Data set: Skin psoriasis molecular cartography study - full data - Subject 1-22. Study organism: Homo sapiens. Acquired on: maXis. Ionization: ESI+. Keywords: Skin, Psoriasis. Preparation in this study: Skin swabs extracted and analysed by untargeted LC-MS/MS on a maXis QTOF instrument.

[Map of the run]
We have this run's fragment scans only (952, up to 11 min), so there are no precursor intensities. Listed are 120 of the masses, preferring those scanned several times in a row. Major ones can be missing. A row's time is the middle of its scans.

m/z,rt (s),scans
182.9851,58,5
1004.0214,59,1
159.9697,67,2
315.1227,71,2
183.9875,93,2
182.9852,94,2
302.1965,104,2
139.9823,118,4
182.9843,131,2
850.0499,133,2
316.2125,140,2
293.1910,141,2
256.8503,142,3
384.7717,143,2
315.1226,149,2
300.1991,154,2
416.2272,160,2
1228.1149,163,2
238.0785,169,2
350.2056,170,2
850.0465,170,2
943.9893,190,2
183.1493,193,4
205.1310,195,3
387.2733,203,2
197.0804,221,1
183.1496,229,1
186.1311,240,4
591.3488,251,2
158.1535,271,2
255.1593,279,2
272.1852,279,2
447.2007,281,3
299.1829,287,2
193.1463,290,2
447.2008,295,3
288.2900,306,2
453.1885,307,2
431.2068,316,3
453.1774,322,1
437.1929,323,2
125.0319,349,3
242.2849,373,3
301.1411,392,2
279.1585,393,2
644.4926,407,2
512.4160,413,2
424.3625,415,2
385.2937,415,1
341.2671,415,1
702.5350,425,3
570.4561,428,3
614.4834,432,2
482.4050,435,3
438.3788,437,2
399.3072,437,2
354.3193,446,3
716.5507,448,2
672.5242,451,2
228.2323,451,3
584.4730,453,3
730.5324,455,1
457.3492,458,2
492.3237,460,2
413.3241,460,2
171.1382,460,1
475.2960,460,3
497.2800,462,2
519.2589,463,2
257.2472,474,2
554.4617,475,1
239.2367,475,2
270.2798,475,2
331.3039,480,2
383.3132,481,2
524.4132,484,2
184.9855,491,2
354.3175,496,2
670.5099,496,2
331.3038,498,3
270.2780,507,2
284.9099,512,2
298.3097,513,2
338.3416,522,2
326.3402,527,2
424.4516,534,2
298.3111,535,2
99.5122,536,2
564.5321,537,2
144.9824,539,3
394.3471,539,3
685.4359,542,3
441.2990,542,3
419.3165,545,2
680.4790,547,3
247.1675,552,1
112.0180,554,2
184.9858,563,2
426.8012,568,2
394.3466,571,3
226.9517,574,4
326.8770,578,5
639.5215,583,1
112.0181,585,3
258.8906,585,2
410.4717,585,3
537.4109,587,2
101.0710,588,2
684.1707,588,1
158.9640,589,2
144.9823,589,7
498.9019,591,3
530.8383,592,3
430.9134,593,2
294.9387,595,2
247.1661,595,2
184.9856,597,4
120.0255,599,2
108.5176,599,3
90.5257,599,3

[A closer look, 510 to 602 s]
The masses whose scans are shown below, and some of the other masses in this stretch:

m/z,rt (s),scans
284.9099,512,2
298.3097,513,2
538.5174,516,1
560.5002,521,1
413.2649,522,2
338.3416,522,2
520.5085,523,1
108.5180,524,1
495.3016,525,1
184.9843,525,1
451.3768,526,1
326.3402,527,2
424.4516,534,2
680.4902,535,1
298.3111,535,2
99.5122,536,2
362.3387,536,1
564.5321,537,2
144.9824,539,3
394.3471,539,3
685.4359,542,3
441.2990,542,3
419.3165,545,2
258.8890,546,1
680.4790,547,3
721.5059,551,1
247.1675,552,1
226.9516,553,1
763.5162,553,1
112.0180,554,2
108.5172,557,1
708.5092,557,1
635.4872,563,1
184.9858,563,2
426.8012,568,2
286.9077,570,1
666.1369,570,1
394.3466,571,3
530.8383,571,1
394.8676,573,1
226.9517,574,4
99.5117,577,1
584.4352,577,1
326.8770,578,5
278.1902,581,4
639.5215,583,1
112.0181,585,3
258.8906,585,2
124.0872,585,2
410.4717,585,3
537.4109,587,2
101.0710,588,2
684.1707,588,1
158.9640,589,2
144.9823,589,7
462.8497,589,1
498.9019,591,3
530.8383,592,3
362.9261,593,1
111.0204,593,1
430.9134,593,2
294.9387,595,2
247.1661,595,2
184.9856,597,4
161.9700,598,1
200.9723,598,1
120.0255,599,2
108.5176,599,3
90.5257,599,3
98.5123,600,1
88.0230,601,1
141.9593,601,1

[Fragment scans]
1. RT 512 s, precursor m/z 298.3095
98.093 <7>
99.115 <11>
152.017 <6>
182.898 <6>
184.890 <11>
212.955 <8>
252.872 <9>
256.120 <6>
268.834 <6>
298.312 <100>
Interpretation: Ion formula probably C19H40NO+.

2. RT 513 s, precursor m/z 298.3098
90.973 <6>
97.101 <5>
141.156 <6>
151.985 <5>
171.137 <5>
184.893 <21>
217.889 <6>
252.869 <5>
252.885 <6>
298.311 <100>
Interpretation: Ion formula probably C19H40NO+.

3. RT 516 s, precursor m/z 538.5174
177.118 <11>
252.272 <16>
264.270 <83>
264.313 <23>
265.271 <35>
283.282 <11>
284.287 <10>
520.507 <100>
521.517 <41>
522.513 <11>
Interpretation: ceramide; Cer 18:1;O2/16:0; C34H67NO3; [M+H]+.
Peak assignments: 264.270 C18H34N+; 520.507 C34H66NO2+

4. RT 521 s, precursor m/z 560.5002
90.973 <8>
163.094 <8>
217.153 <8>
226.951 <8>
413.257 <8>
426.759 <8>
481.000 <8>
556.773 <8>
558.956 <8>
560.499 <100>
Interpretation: Appears at about the same time as scan 3, and together they fit one molecule, C34H67NO3, as [M+H]+ there and [M+Na]+ here. So this ion is probably C34H67NNaO3+.

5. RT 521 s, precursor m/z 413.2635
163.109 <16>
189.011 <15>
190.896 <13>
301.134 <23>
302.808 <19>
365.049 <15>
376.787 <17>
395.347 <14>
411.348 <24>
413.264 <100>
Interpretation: Ion formula probably C24H38NaO4+. A better scan would help confirm this.

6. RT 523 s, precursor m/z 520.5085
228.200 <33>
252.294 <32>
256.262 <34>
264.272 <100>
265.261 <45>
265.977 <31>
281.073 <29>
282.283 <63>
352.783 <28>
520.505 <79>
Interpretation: Composition C34H66NO2+; not identified further. Some main peaks are unassigned, so the spectrum may be mixed.

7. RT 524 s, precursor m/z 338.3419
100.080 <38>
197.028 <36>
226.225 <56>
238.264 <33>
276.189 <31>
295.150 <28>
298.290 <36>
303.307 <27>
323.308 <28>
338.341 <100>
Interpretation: Ion formula probably C22H44NO+. A better scan would help confirm this.

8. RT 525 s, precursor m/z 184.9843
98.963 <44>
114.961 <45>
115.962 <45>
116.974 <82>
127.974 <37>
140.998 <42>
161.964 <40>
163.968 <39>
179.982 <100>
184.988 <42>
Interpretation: Likely inorganic or metal-containing ion. A better scan would help confirm this. Confidence 0.69.

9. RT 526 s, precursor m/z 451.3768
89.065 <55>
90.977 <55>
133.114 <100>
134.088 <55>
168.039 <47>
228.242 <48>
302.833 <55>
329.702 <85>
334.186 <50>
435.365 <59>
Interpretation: Formula: undetermined. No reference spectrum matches.

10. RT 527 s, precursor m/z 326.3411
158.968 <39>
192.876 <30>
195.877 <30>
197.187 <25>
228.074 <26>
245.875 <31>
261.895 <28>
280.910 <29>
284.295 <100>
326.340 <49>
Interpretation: Ion formula probably C21H44NO+. Some main peaks are unassigned, so the spectrum may be mixed.

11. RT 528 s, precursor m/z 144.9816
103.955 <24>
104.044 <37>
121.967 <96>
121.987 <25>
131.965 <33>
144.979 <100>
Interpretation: Likely inorganic or metal-containing ion. Confidence 0.80.

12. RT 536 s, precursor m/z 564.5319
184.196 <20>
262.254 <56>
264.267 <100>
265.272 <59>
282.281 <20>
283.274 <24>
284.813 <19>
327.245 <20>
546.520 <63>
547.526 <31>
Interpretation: Lipid: Cer 36:2;O2 (C36H69NO3, [M+H]+).
Peak assignments: 262.254 C18H32N+; 264.267 C18H34N+; 282.281 C18H36NO+; 546.520 C36H68NO2+

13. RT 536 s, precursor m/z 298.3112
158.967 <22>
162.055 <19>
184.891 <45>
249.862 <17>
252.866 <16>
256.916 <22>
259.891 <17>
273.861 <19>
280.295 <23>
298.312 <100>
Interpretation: Ion formula probably C19H40NO+. A better scan would help confirm this. Some main peaks are unassigned, so the spectrum may be mixed.

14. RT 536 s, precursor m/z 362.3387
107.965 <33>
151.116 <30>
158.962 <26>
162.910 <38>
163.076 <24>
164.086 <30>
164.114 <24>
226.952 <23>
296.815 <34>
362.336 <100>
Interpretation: Ion formula probably C22H45NNaO+. This ion alone may not settle the call. Some main peaks are unassigned, so the spectrum may be mixed.

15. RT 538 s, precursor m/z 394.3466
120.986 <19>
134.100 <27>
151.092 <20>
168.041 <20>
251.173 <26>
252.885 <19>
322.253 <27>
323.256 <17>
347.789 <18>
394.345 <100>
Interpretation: Ion formula probably C28H44N+. Some main peaks are unassigned, so the spectrum may be mixed.

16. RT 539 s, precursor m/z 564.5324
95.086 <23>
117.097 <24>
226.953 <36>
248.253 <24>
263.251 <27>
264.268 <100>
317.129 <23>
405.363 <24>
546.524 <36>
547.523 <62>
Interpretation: A weak lead: Cer 36:2;O2, C36H69NO3, [M+H]+. Some main peaks are unassigned, so the spectrum may be mixed.

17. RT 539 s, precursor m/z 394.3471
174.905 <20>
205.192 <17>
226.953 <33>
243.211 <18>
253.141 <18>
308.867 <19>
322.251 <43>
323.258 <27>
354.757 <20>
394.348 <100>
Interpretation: Ion C28H44N+, likely [M+H]+ of C28H43N; structure open. Some main peaks are unassigned, so the spectrum may be mixed.

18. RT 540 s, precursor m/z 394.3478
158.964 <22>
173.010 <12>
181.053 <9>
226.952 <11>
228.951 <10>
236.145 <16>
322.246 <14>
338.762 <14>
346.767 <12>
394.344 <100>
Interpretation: Ion formula probably C28H44N+. A better scan would help confirm this. Some main peaks are unassigned, so the spectrum may be mixed.

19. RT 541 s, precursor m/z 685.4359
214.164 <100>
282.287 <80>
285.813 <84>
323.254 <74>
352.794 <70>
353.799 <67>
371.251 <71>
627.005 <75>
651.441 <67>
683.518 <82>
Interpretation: Ion formula probably C42H63NaO4P+. This ion alone may not settle the call. Some main peaks are unassigned, so the spectrum may be mixed.

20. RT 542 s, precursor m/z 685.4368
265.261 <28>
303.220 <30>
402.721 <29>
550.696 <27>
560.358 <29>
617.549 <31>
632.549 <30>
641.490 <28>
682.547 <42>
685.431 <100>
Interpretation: Ion formula probably C42H63NaO4P+. This ion alone may not settle the call. Some main peaks are unassigned, so the spectrum may be mixed.

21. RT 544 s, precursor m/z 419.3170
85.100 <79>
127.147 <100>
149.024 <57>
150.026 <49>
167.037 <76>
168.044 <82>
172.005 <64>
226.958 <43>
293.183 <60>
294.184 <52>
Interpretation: Ion C26H43O4+, likely [M+H]+ of C26H42O4; structure open. Some main peaks are unassigned, so the spectrum may be mixed.

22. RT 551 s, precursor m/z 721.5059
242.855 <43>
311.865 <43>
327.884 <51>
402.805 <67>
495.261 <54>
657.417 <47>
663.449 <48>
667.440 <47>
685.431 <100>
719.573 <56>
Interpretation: Ion formula probably C44H70N2O4P+. This ion alone may not settle the call. Some main peaks are unassigned, so the spectrum may be mixed.

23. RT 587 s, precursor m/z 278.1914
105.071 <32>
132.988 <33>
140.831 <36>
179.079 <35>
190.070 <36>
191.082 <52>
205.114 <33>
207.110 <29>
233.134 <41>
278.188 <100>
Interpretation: Ion formula probably C20H24N+. A better scan would help confirm this. Some main peaks are unassigned, so the spectrum may be mixed.

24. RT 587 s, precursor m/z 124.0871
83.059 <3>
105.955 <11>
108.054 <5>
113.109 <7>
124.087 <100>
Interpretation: Ion formula probably C6H10N3+. A better scan would help confirm this.

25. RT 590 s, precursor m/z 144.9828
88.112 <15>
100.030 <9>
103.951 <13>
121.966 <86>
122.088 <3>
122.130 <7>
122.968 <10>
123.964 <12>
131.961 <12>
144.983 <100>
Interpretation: Ion formula probably C5H2N2NaS+. A better scan would help confirm this.

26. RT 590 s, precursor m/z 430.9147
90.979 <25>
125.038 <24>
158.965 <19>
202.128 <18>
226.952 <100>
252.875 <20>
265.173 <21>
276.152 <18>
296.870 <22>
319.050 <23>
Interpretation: Likely salt cluster ion. A better scan would help confirm this. Confidence 0.73.

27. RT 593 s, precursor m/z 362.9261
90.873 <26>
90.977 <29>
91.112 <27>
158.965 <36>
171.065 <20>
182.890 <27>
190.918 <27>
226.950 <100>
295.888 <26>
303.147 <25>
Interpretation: Likely salt cluster ion. A better scan would help confirm this. Confidence 0.75.

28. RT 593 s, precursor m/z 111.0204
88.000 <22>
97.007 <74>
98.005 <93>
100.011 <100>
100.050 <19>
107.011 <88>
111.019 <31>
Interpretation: Ion formula probably C2H8O3P+. A better scan would help confirm this.

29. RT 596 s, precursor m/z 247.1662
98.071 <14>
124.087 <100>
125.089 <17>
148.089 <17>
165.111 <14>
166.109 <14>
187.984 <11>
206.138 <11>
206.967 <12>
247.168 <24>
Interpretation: Ion formula probably C12H19N6+. A better scan would help confirm this. Confidence 0.83.
Peak assignments: 98.071 C4H8N3+; 124.087 C6H10N3+; 166.109 C7H12N5+; 206.138 C10H16N5+; 247.168 C12H19N6+ (precursor)

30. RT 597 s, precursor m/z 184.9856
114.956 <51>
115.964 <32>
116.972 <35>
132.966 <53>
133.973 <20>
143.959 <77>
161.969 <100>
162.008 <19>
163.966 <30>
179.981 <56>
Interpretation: Likely inorganic or metal-containing ion. A better scan would help confirm this. Confidence 0.78.

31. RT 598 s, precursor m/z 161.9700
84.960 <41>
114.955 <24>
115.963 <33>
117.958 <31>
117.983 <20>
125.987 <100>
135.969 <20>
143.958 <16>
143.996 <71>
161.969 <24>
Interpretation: Likely inorganic or metal-containing ion. Confidence 0.80.

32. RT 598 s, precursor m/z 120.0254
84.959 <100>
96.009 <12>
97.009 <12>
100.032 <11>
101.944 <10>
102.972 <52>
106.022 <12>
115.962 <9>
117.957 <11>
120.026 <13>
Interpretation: Likely inorganic or metal-containing ion. Confidence 0.80.

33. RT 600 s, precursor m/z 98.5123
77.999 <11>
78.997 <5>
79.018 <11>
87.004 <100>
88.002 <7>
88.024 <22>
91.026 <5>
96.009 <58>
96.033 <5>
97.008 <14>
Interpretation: Formula: undetermined. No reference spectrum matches.

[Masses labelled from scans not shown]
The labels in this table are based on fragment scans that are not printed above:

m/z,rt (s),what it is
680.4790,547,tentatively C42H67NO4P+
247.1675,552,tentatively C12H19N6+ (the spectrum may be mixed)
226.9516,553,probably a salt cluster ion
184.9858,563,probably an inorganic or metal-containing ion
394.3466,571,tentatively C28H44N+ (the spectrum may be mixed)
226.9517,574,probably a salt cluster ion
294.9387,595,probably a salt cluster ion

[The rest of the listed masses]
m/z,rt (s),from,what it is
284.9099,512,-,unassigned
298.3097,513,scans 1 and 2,tentatively C19H40NO+
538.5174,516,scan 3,"Cer 18:1;O2/16:0, C34H67NO3 [M+H]+"
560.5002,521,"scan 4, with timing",probably [M+Na]+ of the molecule that gives 538.5174 (Cer 18:1;O2/16:0)
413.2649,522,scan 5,tentatively C24H38NaO4+
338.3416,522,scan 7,tentatively C22H44NO+
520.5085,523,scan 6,probably C34H66NO2+ (the spectrum may be mixed)
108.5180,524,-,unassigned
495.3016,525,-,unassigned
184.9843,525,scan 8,probably an inorganic or metal-containing ion
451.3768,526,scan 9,unassigned
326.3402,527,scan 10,tentatively C21H44NO+ (the spectrum may be mixed)
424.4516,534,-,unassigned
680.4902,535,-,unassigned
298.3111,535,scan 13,tentatively C19H40NO+ (the spectrum may be mixed)
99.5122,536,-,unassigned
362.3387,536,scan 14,tentatively C22H45NNaO+ (the spectrum may be mixed)
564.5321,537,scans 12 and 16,"Cer 36:2;O2, C36H69NO3 [M+H]+"
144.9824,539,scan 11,probably an inorganic or metal-containing ion
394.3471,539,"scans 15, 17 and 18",probably C28H43N [M+H]+ (the spectrum may be mixed)
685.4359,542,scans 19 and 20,tentatively C42H63NaO4P+ (the spectrum may be mixed)
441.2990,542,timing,probably [M+Na]+ of the molecule that gives 419.3165 (C26H42O4)
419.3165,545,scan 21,probably C26H42O4 [M+H]+ (the spectrum may be mixed)
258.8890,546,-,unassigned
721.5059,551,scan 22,tentatively C44H70N2O4P+ (the spectrum may be mixed)
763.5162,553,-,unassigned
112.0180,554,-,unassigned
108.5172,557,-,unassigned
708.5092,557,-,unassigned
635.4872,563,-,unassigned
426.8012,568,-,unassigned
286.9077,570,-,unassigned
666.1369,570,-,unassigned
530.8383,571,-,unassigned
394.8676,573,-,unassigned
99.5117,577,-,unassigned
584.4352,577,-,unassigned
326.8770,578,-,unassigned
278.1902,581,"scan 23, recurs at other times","tentatively C20H24N+ (the spectrum may be mixed) (perhaps background, or a peak's tail)"
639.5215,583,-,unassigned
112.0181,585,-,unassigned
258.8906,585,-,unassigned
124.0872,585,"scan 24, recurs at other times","tentatively C6H10N3+ (perhaps background, or a peak's tail)"
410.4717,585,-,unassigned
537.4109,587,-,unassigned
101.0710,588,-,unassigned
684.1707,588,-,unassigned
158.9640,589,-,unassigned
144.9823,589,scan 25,tentatively C5H2N2NaS+
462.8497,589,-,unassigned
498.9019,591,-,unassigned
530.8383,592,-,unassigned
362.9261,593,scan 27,probably a salt cluster ion
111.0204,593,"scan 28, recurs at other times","tentatively C2H8O3P+ (perhaps background, or a peak's tail)"
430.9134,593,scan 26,probably a salt cluster ion
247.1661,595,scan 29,tentatively C12H19N6+
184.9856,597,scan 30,probably an inorganic or metal-containing ion
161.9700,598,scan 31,probably an inorganic or metal-containing ion
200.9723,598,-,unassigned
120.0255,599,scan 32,probably an inorganic or metal-containing ion
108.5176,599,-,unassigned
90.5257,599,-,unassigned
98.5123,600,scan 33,unassigned
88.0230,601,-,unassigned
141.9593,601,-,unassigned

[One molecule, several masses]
- At 516 s, 2 masses probably come from one molecule, Cer 18:1;O2/16:0 (C34H67NO3): 538.5174 [M+H]+ and 560.5002 [M+Na]+.
- At 545 s, 2 masses probably come from one molecule, C26H42O4: 419.3165 [M+H]+ and 441.2990 [M+Na]+.